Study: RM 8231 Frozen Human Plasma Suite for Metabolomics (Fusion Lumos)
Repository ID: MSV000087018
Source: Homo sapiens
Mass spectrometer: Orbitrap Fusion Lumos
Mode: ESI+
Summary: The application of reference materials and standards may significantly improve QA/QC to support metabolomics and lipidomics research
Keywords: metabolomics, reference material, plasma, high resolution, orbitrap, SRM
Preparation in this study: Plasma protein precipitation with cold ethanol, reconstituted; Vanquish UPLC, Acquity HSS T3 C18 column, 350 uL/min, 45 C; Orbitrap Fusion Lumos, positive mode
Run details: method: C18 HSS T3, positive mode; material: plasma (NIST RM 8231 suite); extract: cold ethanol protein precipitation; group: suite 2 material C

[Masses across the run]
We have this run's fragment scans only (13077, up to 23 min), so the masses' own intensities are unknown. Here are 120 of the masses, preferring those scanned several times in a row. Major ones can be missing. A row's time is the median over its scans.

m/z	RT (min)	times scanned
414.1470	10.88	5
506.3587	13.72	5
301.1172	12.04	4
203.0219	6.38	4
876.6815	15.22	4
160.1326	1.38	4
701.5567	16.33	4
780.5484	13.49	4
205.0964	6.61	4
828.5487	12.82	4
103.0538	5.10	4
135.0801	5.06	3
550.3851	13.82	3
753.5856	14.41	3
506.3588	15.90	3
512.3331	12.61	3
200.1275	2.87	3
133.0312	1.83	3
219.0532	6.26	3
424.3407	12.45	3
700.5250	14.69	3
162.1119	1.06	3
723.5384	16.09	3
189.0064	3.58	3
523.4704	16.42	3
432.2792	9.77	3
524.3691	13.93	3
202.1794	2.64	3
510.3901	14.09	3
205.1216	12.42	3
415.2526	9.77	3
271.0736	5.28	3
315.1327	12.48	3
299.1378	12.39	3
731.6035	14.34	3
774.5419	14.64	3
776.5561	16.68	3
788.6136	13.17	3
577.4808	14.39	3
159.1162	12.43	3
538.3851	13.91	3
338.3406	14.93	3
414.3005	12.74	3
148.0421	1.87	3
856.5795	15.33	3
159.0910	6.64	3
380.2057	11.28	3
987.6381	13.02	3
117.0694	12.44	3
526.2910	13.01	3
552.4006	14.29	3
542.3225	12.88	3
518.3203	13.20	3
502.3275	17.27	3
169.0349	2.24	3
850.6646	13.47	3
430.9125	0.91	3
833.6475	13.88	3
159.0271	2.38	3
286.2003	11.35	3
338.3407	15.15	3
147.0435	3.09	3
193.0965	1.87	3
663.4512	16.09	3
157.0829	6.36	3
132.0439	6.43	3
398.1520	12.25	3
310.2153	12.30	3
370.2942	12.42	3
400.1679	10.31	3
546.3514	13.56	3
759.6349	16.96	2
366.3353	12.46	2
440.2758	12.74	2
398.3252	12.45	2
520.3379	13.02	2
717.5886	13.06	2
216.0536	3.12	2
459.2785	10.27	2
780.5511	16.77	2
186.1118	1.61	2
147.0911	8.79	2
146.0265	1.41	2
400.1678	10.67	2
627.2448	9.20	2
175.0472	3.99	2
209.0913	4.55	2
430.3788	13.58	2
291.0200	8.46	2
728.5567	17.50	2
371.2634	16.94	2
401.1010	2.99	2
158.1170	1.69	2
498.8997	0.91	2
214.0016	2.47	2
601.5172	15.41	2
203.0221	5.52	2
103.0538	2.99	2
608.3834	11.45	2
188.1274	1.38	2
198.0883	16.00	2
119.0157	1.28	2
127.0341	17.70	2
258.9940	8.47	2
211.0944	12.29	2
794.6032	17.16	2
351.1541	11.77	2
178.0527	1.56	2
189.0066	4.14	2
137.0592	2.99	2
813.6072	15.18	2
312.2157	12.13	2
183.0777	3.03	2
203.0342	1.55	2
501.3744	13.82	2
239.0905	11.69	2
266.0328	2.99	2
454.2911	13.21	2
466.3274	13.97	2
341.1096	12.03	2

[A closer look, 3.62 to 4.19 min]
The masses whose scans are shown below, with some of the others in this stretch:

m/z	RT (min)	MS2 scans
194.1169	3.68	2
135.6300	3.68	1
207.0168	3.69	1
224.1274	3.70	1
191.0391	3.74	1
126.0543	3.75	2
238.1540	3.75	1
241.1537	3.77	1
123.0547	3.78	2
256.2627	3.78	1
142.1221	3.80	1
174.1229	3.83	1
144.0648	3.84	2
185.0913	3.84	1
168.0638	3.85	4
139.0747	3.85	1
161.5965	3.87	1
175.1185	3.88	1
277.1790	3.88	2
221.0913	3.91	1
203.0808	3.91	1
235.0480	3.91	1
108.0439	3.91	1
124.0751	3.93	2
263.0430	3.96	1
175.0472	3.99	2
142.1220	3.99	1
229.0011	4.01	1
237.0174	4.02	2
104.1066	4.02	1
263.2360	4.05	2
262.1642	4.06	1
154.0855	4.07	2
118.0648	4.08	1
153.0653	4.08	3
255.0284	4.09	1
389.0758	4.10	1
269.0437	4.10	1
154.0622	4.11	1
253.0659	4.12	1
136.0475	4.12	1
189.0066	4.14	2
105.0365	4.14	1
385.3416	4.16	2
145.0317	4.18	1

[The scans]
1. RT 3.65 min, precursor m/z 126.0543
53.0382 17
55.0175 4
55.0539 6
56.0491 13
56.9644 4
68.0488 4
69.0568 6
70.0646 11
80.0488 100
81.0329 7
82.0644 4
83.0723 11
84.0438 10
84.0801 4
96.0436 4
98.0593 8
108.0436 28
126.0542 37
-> Composition C6H8NO2+; not identified further.
Peak formulas, by exact mass:
- m/z 126.0542 C6H8NO2+ (precursor)
- m/z 108.0436 C6H6NO+ (H2O lost)
- m/z 98.0593 C5H8NO+ (CO lost)
- m/z 84.0438 C4H6NO+ (C2H2O lost)
- m/z 82.0644 C5H8N+ (CO2 lost)
- m/z 81.0329 C5H5O+ (CH3NO lost)
- m/z 80.0488 C5H6N+ (CH2O2 lost)
- m/z 70.0646 C4H8N+ (C2O2 lost)
- m/z 56.0491 C3H6N+ (C3H2O2 lost)
- m/z 55.0539 C4H7+ (C2HNO2 lost)
- m/z 53.0382 C4H5+ (C2H3NO2 lost)

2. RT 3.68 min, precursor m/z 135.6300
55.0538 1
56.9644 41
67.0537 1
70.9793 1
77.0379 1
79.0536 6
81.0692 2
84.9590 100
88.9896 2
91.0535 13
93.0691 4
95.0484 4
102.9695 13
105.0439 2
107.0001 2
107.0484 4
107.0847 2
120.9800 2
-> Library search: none. No formula scored well.

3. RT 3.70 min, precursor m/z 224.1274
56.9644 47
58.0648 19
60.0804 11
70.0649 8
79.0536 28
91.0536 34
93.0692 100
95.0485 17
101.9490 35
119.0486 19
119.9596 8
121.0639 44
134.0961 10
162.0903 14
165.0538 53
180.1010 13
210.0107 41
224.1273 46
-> Composition C12H18NO3+; not identified further.
Peak formulas, by exact mass:
- m/z 224.1273 C12H18NO3+ (precursor)
- m/z 180.1010 C10H14NO2+ (C2H4O lost)
- m/z 165.0538 C9H9O3+ (C3H9N lost)
- m/z 162.0903 C10H12NO+ (C2H6O2 lost)
- m/z 134.0961 C9H12N+ (C3H6O3 lost)
- m/z 121.0639 C8H9O+
- m/z 119.0486 C8H7O+
- m/z 95.0485 C6H7O+
- m/z 93.0692 C7H9+
- m/z 91.0536 C7H7+
- m/z 79.0536 C6H7+
- m/z 70.0649 C4H8N+
- m/z 60.0804 C3H10N+
- m/z 58.0648 C3H8N+
Ranked candidates for C12H18NO3 [M]+:
- tyrosine betaine, C[N+](C)(C)C(Cc1ccc(O)cc1)C(=O)O 0.10
- C[N+](C)(C)CC(OC(=O)O)c1ccccc1 (in silico) 0.05
- none of these 0.85

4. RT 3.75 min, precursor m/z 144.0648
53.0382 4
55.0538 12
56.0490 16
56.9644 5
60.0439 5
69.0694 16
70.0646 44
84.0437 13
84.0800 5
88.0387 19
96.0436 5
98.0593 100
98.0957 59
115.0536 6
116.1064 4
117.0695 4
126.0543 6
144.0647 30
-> Composition C6H10NO3+; not identified further.
Peak formulas, by exact mass:
- m/z 144.0647 C6H10NO3+ (precursor)
- m/z 126.0543 C6H8NO2+ (H2O lost)
- m/z 98.0593 C5H8NO+ (CH2O2 lost)
- m/z 96.0436 C5H6NO+ (CH4O2 lost)
- m/z 88.0387 C3H6NO2+ (C3H4O lost)
- m/z 84.0437 C4H6NO+ (C2H4O2 lost)
- m/z 70.0646 C4H8N+ (C2H2O3 lost)
- m/z 69.0694 C5H9+ (CHNO3 lost)
- m/z 60.0439 C2H6NO+ (C4H4O2 lost)
- m/z 56.0490 C3H6N+ (C3H4O3 lost)
- m/z 55.0538 C4H7+ (C2H3NO3 lost)
- m/z 53.0382 C4H5+ (C2H5NO3 lost)

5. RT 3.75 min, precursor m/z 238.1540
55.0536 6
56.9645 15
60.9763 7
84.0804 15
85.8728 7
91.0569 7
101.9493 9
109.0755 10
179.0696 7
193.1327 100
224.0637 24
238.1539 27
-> Best ion formula, uncertain: C12H20N3O2+. This spectrum alone may not be enough to confirm it.
Peak formulas, by exact mass:
- m/z 238.1539 C12H20N3O2+ (precursor)
- m/z 193.1327 C11H17N2O+ (CH3NO lost)
- m/z 109.0755 C6H9N2+
- m/z 84.0804 C5H10N+
- m/z 55.0536 C4H7+

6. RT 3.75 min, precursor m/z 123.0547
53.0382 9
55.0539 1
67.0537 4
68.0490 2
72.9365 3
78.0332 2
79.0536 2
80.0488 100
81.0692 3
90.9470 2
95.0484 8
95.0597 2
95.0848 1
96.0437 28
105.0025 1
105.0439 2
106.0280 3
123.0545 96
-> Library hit: Nicotinamide; C6H6N2O; [M+H]+; NC(=O)c1cccnc1. Alternative with the same formula: Isonicotinamide (NC(=O)c1ccncc1).
Peak formulas, by exact mass:
- m/z 123.0545 C6H7N2O+ (precursor)
- m/z 106.0280 C6H4NO+ (NH3 lost)
- m/z 105.0439 C6H5N2+ (H2O lost)
- m/z 96.0437 C5H6NO+ (HCN lost)
- m/z 80.0488 C5H6N+ (HNCO lost)
- m/z 78.0332 C5H4N+ (CH3NO lost)
- m/z 68.0490 C4H6N+ (C2HNO lost)
- m/z 53.0382 C4H5+ (C2H2N2O lost)

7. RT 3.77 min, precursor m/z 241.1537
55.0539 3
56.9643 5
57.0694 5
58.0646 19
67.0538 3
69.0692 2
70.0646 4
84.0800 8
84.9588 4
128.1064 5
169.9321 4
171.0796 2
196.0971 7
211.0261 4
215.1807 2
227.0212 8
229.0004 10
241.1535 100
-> Tentatively Ethamivan, CCN(CC)C(=O)c1ccc(O)c(OC)c1 (C12H17NO3, [M+NH4]+).

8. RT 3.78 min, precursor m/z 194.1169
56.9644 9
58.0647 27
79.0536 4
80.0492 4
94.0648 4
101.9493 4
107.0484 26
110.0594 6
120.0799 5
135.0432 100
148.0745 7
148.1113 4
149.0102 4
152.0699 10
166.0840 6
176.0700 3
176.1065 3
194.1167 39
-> C11H16NO2+; most likely C11H16NO2 as [M]+. No structure assigned.
Peak formulas, by exact mass:
- m/z 194.1167 C11H16NO2+ (precursor)
- m/z 152.0699 C8H10NO2+ (C3H6 lost)
- m/z 148.1113 C10H14N+ (CH2O2 lost)
- m/z 148.0745 C9H10NO+ (C2H6O lost)
- m/z 135.0432 C8H7O2+ (C3H9N lost)
- m/z 120.0799 C8H10N+ (C3H6O2 lost)
- m/z 110.0594 C6H8NO+ (C5H8O lost)
- m/z 107.0484 C7H7O+ (C4H9NO lost)
- m/z 94.0648 C6H8N+
- m/z 58.0647 C3H8N+
Ranked candidates for C11H16NO2 [M]+:
- (4-carboxyphenyl)methyl-trimethylazanium, C[N+](C)(C)Cc1ccc(C(=O)O)cc1 0.57
- (3-carboxyphenyl)methyl-trimethylazanium, C[N+](C)(C)Cc1cccc(C(=O)O)c1 0.06
- none of these 0.37

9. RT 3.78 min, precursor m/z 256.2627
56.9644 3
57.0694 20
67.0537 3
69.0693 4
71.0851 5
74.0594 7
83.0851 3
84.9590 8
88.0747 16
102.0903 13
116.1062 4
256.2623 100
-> Tentative: Palmitamide (C16H33NO, [M+H]+), CCCCCCCCCCCCCCCC(N)=O, or a close isomer. Chain isomers are possible.
Peak formulas, by exact mass:
- m/z 256.2623 C16H34NO+ (precursor)
- m/z 116.1062 C6H14NO+
- m/z 102.0903 C5H12NO+
- m/z 88.0747 C4H10NO+
- m/z 83.0851 C6H11+
- m/z 74.0594 C3H8NO+
- m/z 71.0851 C5H11+
- m/z 69.0693 C5H9+
- m/z 67.0537 C5H7+
- m/z 57.0694 C4H9+

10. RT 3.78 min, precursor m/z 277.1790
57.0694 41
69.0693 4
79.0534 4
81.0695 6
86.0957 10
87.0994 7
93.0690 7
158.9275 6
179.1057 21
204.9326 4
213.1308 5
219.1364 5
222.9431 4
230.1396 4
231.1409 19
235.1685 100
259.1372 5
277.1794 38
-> Composition C17H25O3+; not identified further.
Peak formulas, by exact mass:
- m/z 277.1794 C17H25O3+ (precursor)
- m/z 235.1685 C15H23O2+ (C2H2O lost)
- m/z 219.1364 C14H19O2+ (C3H6O lost)
- m/z 179.1057 C11H15O2+ (C6H10O lost)
- m/z 93.0690 C7H9+
- m/z 81.0695 C6H9+
- m/z 79.0534 C6H7+
- m/z 69.0693 C5H9+
- m/z 57.0694 C4H9+
Ranked candidates for C17H24O3 [M+H]+:
- (2,6-ditert-butyl-4-formylphenyl) acetate, CC(=O)Oc1c(C(C)(C)C)cc(C=O)cc1C(C)(C)C 0.41
- (2,4-ditert-butyl-6-formylphenyl) acetate, CC(=O)Oc1c(C=O)cc(C(C)(C)C)cc1C(C)(C)C 0.04
- none of these 0.55

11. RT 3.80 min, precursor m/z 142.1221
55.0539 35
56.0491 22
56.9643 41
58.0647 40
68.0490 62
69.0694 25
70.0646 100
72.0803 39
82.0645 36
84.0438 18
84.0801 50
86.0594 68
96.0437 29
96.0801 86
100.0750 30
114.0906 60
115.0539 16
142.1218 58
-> C8H16NO+; most likely C8H15NO as [M+H]+. No structure assigned.
Peak formulas, by exact mass:
- m/z 142.1218 C8H16NO+ (precursor)
- m/z 114.0906 C6H12NO+ (C2H4 lost)
- m/z 100.0750 C5H10NO+ (C3H6 lost)
- m/z 96.0801 C6H10N+ (C2H6O lost)
- m/z 86.0594 C4H8NO+ (C4H8 lost)
- m/z 84.0801 C5H10N+ (C3H6O lost)
- m/z 84.0438 C4H6NO+ (C4H10 lost)
- m/z 82.0645 C5H8N+ (C3H8O lost)
- m/z 72.0803 C4H10N+ (C4H6O lost)
- m/z 70.0646 C4H8N+ (C4H8O lost)
- m/z 69.0694 C5H9+ (C3H7NO lost)
- m/z 68.0490 C4H6N+ (C4H10O lost)
- m/z 58.0647 C3H8N+ (C5H8O lost)
- m/z 56.0491 C3H6N+ (C5H10O lost)
- m/z 55.0539 C4H7+ (C4H9NO lost)

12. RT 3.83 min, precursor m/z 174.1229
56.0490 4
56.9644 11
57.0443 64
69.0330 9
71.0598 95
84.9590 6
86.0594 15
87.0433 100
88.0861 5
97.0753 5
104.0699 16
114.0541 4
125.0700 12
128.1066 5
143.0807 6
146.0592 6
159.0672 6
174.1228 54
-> C7H16N3O2+; most likely C7H15N3O2 as [M+H]+. No structure assigned. Class: Carboxylic acids and derivatives.
Peak formulas, by exact mass:
- m/z 174.1228 C7H16N3O2+ (precursor)
- m/z 143.0807 C6H11N2O2+ (CH5N lost)
- m/z 125.0700 C6H9N2O+
- m/z 104.0699 C4H10NO2+ (C3H6N2 lost)
- m/z 97.0753 C5H9N2+ (C2H7NO2 lost)
- m/z 88.0861 C3H10N3+ (C4H6O2 lost)
- m/z 87.0433 C4H7O2+ (C3H9N3 lost)
- m/z 86.0594 C4H8NO+ (C3H8N2O lost)
- m/z 71.0598 C3H7N2+
- m/z 69.0330 C4H5O+
- m/z 57.0443 C2H5N2+
- m/z 56.0490 C3H6N+
Ranked candidates for C7H15N3O2 [M+H]+:
- CN=C(NC)NCCCC(=O)O (in silico) 0.21
- none of these 0.79

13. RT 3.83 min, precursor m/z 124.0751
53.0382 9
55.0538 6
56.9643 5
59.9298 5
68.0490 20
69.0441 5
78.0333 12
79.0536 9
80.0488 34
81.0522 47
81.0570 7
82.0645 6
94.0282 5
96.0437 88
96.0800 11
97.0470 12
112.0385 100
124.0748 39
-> C7H10NO+; most likely C7H9NO as [M+H]+. No structure assigned.
Peak formulas, by exact mass:
- m/z 124.0748 C7H10NO+ (precursor)
- m/z 96.0800 C6H10N+ (CO lost)
- m/z 96.0437 C5H6NO+ (C2H4 lost)
- m/z 94.0282 C5H4NO+ (C2H6 lost)
- m/z 82.0645 C5H8N+ (C2H2O lost)
- m/z 80.0488 C5H6N+ (C2H4O lost)
- m/z 79.0536 C6H7+ (CH3NO lost)
- m/z 78.0333 C5H4N+ (C2H6O lost)
- m/z 68.0490 C4H6N+ (C3H4O lost)
- m/z 55.0538 C4H7+ (C3H3NO lost)
- m/z 53.0382 C4H5+ (C3H5NO lost)

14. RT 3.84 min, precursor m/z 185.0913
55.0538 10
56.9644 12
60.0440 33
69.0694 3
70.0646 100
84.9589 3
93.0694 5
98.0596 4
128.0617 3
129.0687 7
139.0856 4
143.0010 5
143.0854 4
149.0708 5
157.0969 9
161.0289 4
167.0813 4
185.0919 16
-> Composition C8H13N2O3+; not identified further.
Peak formulas, by exact mass:
- m/z 185.0919 C8H13N2O3+ (precursor)
- m/z 157.0969 C7H13N2O2+ (CO lost)
- m/z 149.0708 C8H9N2O+ (2 H2O lost)
- m/z 93.0694 C7H9+ (CH4N2O3 lost)
- m/z 70.0646 C4H8N+
- m/z 60.0440 C2H6NO+
- m/z 55.0538 C4H7+
Ranked candidates for C8H12N2O3 [M+H]+:
- O=C1NC(CO)C(=O)N2CCCC12 0.14
- none of these 0.86

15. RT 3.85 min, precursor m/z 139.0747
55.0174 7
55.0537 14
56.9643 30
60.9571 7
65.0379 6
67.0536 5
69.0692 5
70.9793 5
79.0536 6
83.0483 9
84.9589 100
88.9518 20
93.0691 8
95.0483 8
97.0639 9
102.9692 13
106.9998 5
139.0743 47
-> Best ion formula, uncertain: C8H11O2+. Much of the strong signal is not assigned to this ion.

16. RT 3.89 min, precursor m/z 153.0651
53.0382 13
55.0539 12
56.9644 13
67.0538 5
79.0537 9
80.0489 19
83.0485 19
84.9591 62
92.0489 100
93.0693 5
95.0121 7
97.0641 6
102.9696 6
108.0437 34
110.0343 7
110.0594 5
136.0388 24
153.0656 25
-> C7H9N2O2+; most likely C7H8N2O2 as [M+H]+. No structure assigned.
Peak formulas, by exact mass:
- m/z 153.0656 C7H9N2O2+ (precursor)
- m/z 136.0388 C7H6NO2+ (NH3 lost)
- m/z 110.0594 C6H8NO+ (HNCO lost)
- m/z 108.0437 C6H6NO+ (CH3NO lost)
- m/z 97.0641 C6H9O+ (CN2O lost)
- m/z 95.0121 C5H3O2+ (C2H6N2 lost)
- m/z 92.0489 C6H6N+ (CH3NO2 lost)
- m/z 83.0485 C5H7O+ (C2H2N2O lost)
- m/z 80.0489 C5H6N+ (C2H3NO2 lost)
- m/z 79.0537 C6H7+ (CH2N2O2 lost)
- m/z 67.0538 C5H7+ (C2H2N2O2 lost)
- m/z 55.0539 C4H7+ (C3H2N2O2 lost)
- m/z 53.0382 C4H5+
Ranked candidates for C7H8N2O2 [M+H]+:
- N1-Methyl-4-pyridone-3-carboxamide, Cn1ccc(=O)c(C(N)=O)c1 0.36
- 6-methyl-4-oxo-1H-pyridine-3-carboxamide, Cc1cc(=O)c(C(N)=O)c[nH]1 0.09
- N1-Methyl-2-pyridone-5-carboxamide, Cn1cc(C(N)=O)ccc1=O 0.03
- none of these 0.52

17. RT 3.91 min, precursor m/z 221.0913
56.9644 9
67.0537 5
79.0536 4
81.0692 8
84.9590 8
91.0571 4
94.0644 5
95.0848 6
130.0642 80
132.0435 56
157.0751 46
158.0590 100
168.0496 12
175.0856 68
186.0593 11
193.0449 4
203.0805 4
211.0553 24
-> C11H13N2O3+; most likely C11H12N2O3 as [M+H]+. No structure assigned.
Peak formulas, by exact mass:
- m/z 203.0805 C11H11N2O2+ (H2O lost)
- m/z 175.0856 C10H11N2O+ (CH2O2 lost)
- m/z 158.0590 C10H8NO+ (CH5NO2 lost)
- m/z 157.0751 C10H9N2+ (CH2O2 + H2O lost)
- m/z 132.0435 C8H6NO+ (C3H7NO2 lost)
- m/z 130.0642 C9H8N+ (C2H5NO3 lost)
- m/z 95.0848 C7H11+
- m/z 94.0644 C6H8N+
- m/z 81.0692 C6H9+
- m/z 79.0536 C6H7+
- m/z 67.0537 C5H7+
Ranked candidates for C11H12N2O3 [M+H]+:
- Oxindolylalanine, NC(CC1C(=O)Nc2ccccc21)C(=O)O 0.28
- O=C(O)C1CC2c3ccccc3NOC2N1 0.07
- O=C(O)C1CC2(O)c3ccccc3NC2N1 0.04
- O=C(O)C1NC2Nc3ccccc3C2C1O 0.04
- none of these 0.57

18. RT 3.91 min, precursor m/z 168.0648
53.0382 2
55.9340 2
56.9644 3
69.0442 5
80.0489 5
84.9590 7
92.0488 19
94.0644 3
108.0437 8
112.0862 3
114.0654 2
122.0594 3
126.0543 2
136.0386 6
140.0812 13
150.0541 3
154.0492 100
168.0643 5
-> C8H10NO3+; most likely C8H9NO3 as [M+H]+. No structure assigned.
Peak formulas, by exact mass:
- m/z 168.0643 C8H10NO3+ (precursor)
- m/z 154.0492 C7H8NO3+ (CH2 lost)
- m/z 136.0386 C7H6NO2+ (CH4O lost)
- m/z 108.0437 C6H6NO+ (C2H4O2 lost)
- m/z 92.0488 C6H6N+ (C2H4O3 lost)
- m/z 80.0489 C5H6N+ (C3H4O3 lost)

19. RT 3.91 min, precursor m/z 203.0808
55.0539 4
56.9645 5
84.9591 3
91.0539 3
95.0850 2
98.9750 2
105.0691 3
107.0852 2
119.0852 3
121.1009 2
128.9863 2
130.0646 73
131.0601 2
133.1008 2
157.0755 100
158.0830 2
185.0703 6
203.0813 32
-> Appears at about the same time as scan 17, and together they fit one molecule, C11H12N2O3, as [M+H]+ there and [M+H-H2O]+ here. That would make the ion C11H11N2O2+.
Peak formulas, by exact mass:
- m/z 203.0813 C11H11N2O2+ (precursor)
- m/z 185.0703 C11H9N2O+ (H2O lost)
- m/z 157.0755 C10H9N2+ (CH2O2 lost)
- m/z 130.0646 C9H8N+ (C2H3NO2 lost)

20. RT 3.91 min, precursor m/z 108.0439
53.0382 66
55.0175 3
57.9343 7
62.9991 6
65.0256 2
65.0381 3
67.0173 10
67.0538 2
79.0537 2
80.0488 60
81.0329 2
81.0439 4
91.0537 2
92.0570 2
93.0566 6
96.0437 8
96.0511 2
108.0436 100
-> Composition C6H6NO+; not identified further.
Peak formulas, by exact mass:
- m/z 108.0436 C6H6NO+ (precursor)
- m/z 80.0488 C5H6N+ (CO lost)
- m/z 67.0173 C4H3O+ (C2H3N lost)
- m/z 65.0381 C5H5+ (HNCO lost)
- m/z 55.0175 C3H3O+ (C3H3N lost)
- m/z 53.0382 C4H5+ (C2HNO lost)

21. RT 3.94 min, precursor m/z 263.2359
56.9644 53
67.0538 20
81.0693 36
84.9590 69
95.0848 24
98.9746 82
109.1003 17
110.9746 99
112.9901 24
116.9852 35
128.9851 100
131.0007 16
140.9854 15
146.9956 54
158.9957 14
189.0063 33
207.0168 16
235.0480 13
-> Best ion formula, uncertain: C18H31O+. Much of the strong signal is not assigned to this ion.

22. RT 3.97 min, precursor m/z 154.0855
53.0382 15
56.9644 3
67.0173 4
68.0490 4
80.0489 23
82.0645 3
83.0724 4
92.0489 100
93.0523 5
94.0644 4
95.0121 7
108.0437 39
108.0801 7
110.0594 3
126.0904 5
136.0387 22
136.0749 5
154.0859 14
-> Best ion formula, uncertain: C8H12NO2+.
Peak formulas, by exact mass:
- m/z 154.0859 C8H12NO2+ (precursor)
- m/z 136.0749 C8H10NO+ (H2O lost)
- m/z 126.0904 C7H12NO+ (CO lost)
- m/z 108.0801 C7H10N+ (CH2O2 lost)
- m/z 108.0437 C6H6NO+ (C2H6O lost)
- m/z 95.0121 C5H3O2+ (C3H9N lost)
- m/z 92.0489 C6H6N+ (C2H6O2 lost)
- m/z 80.0489 C5H6N+ (C3H6O2 lost)
- m/z 53.0382 C4H5+

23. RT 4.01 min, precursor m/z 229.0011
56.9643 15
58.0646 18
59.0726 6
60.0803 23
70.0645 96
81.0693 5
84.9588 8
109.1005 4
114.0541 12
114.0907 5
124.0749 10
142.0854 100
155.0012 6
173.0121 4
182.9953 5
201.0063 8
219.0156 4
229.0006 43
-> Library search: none. No formula scored well.

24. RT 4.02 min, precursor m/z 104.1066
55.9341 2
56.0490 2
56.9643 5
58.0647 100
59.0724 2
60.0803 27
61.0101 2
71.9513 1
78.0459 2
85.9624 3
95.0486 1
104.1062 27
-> Tentatively Choline, C[N+](C)(C)CCO or a related isomer (C5H14NO, [M]+).
Peak formulas, by exact mass:
- m/z 104.1062 C5H14NO+ (precursor)
- m/z 60.0803 C3H10N+ (C2H4O lost)
- m/z 58.0647 C3H8N+ (C2H6O lost)
Ranked candidates for C5H14NO [M]+:
- Choline, C[N+](C)(C)CCO 0.46
- none of these 0.54

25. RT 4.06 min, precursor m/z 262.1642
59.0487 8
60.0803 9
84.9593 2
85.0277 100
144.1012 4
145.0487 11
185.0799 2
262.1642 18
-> Fragments are those of a acylcarnitine. Mass fits CAR 5:0;O, C12H23NO5, as [M+H]+.
Peak formulas, by exact mass:
- m/z 262.1642 C12H24NO5+ (precursor)
- m/z 145.0487 C6H9O4+
- m/z 85.0277 C4H5O2+
- m/z 60.0803 C3H10N+
- m/z 59.0487 C3H7O+

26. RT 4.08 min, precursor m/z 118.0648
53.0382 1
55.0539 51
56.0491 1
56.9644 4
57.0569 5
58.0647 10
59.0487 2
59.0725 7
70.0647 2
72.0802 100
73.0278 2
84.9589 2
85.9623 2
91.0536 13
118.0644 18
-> Best ion formula, uncertain: C8H8N+. Much of the strong signal is not assigned to this ion.

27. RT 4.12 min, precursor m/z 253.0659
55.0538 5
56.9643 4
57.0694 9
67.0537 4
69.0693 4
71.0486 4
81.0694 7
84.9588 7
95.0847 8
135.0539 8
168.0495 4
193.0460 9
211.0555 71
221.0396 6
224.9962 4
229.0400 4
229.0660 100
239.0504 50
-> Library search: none. Ranked ion formulas (unconfirmed): C8H17N2O3S2+, score 0.14. Neutral losses: C2H2O to 211.0555. Fragments with one fitting formula: 95.0847 C7H11+, 81.0694 C6H9+, 57.0694 C4H9+.

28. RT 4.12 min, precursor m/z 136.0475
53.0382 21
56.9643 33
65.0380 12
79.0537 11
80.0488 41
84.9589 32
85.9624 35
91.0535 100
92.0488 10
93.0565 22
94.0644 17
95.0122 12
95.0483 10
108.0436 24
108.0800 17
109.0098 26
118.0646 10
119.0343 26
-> Composition C4H7N3NaO+; not identified further. Another ion of the same compound would help confirm this. Much of the strong signal is not assigned to this ion.

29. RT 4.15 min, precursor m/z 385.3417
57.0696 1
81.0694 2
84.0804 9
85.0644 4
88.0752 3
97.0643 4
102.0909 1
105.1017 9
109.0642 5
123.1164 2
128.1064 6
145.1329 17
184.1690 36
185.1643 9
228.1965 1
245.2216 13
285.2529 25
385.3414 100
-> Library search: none. No formula scored well. Fragments with one fitting formula: 145.1329 C7H17N2O+, 128.1064 C7H14NO+, 123.1164 C9H15+, 109.0642 C7H9O+, 105.1017 C4H13N2O+, 97.0643 C6H9O+, 88.0752 C4H10NO+, 85.0644 C5H9O+, 84.0804 C5H10N+, 81.0694 C6H9+.

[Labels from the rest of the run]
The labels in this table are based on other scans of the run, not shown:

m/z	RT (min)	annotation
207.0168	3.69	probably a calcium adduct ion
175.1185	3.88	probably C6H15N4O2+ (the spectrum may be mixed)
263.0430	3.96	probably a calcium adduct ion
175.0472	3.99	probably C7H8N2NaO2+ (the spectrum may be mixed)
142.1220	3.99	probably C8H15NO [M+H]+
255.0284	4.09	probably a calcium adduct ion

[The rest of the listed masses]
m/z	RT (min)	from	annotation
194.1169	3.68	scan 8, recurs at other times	probably C11H16NO2 [M]+ (perhaps background, or a peak's tail)
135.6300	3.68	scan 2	unknown
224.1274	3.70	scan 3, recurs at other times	C12H18NO3+ (perhaps background, or a peak's tail)
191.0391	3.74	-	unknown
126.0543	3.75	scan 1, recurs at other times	C6H8NO2+ (perhaps background, or a peak's tail)
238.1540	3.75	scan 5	tentatively C12H20N3O2+
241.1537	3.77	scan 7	tentatively Ethamivan, C12H17NO3 [M+NH4]+
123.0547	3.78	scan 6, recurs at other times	putatively Nicotinamide or an isomer, C6H6N2O [M+H]+ (perhaps background, or a peak's tail)
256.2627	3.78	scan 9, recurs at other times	tentatively Palmitamide or an isomer, C16H33NO [M+H]+, usually a lab contaminant (perhaps background, or a peak's tail)
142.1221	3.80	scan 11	probably C8H15NO [M+H]+
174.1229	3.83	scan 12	probably C7H15N3O2 [M+H]+
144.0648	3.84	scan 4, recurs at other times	C6H10NO3+ (perhaps background, or a peak's tail)
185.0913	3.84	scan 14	C8H13N2O3+
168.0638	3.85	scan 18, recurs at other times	probably C8H9NO3 [M+H]+ (perhaps background, or a peak's tail)
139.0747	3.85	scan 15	tentatively C8H11O2+ (the spectrum may be mixed)
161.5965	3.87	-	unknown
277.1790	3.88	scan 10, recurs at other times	C17H25O3+ (perhaps background, or a peak's tail)
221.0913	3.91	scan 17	probably C11H12N2O3 [M+H]+
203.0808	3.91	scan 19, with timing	probably [M+H-H2O]+ of the molecule that gives 221.0913 (C11H12N2O3)
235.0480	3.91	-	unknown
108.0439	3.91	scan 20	C6H6NO+
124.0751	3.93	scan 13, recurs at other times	probably C7H9NO [M+H]+ (perhaps background, or a peak's tail)
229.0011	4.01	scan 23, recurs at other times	unknown (perhaps background, or a peak's tail)
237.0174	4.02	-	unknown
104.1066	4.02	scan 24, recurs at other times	tentatively Choline or an isomer, C5H14NO [M]+ (perhaps background, or a peak's tail)
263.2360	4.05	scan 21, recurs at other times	tentatively C18H31O+ (the spectrum may be mixed) (perhaps background, or a peak's tail)
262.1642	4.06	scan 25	CAR 5:0;O, C12H23NO5 [M+H]+
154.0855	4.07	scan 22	tentatively C8H12NO2+
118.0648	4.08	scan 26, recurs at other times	tentatively C8H8N+ (the spectrum may be mixed) (perhaps background, or a peak's tail)
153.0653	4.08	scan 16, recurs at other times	probably C7H8N2O2 [M+H]+ (perhaps background, or a peak's tail)
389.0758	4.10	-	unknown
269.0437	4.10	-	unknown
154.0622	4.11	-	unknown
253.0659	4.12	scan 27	unknown
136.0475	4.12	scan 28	probably C4H7N3NaO+ (the spectrum may be mixed)
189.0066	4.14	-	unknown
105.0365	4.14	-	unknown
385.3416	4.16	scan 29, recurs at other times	unknown (perhaps background, or a peak's tail)
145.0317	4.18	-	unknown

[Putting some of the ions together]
- At 3.91 min, 2 masses probably come from one molecule, C11H12N2O3: 221.0913 [M+H]+ and 203.0808 [M+H-H2O]+.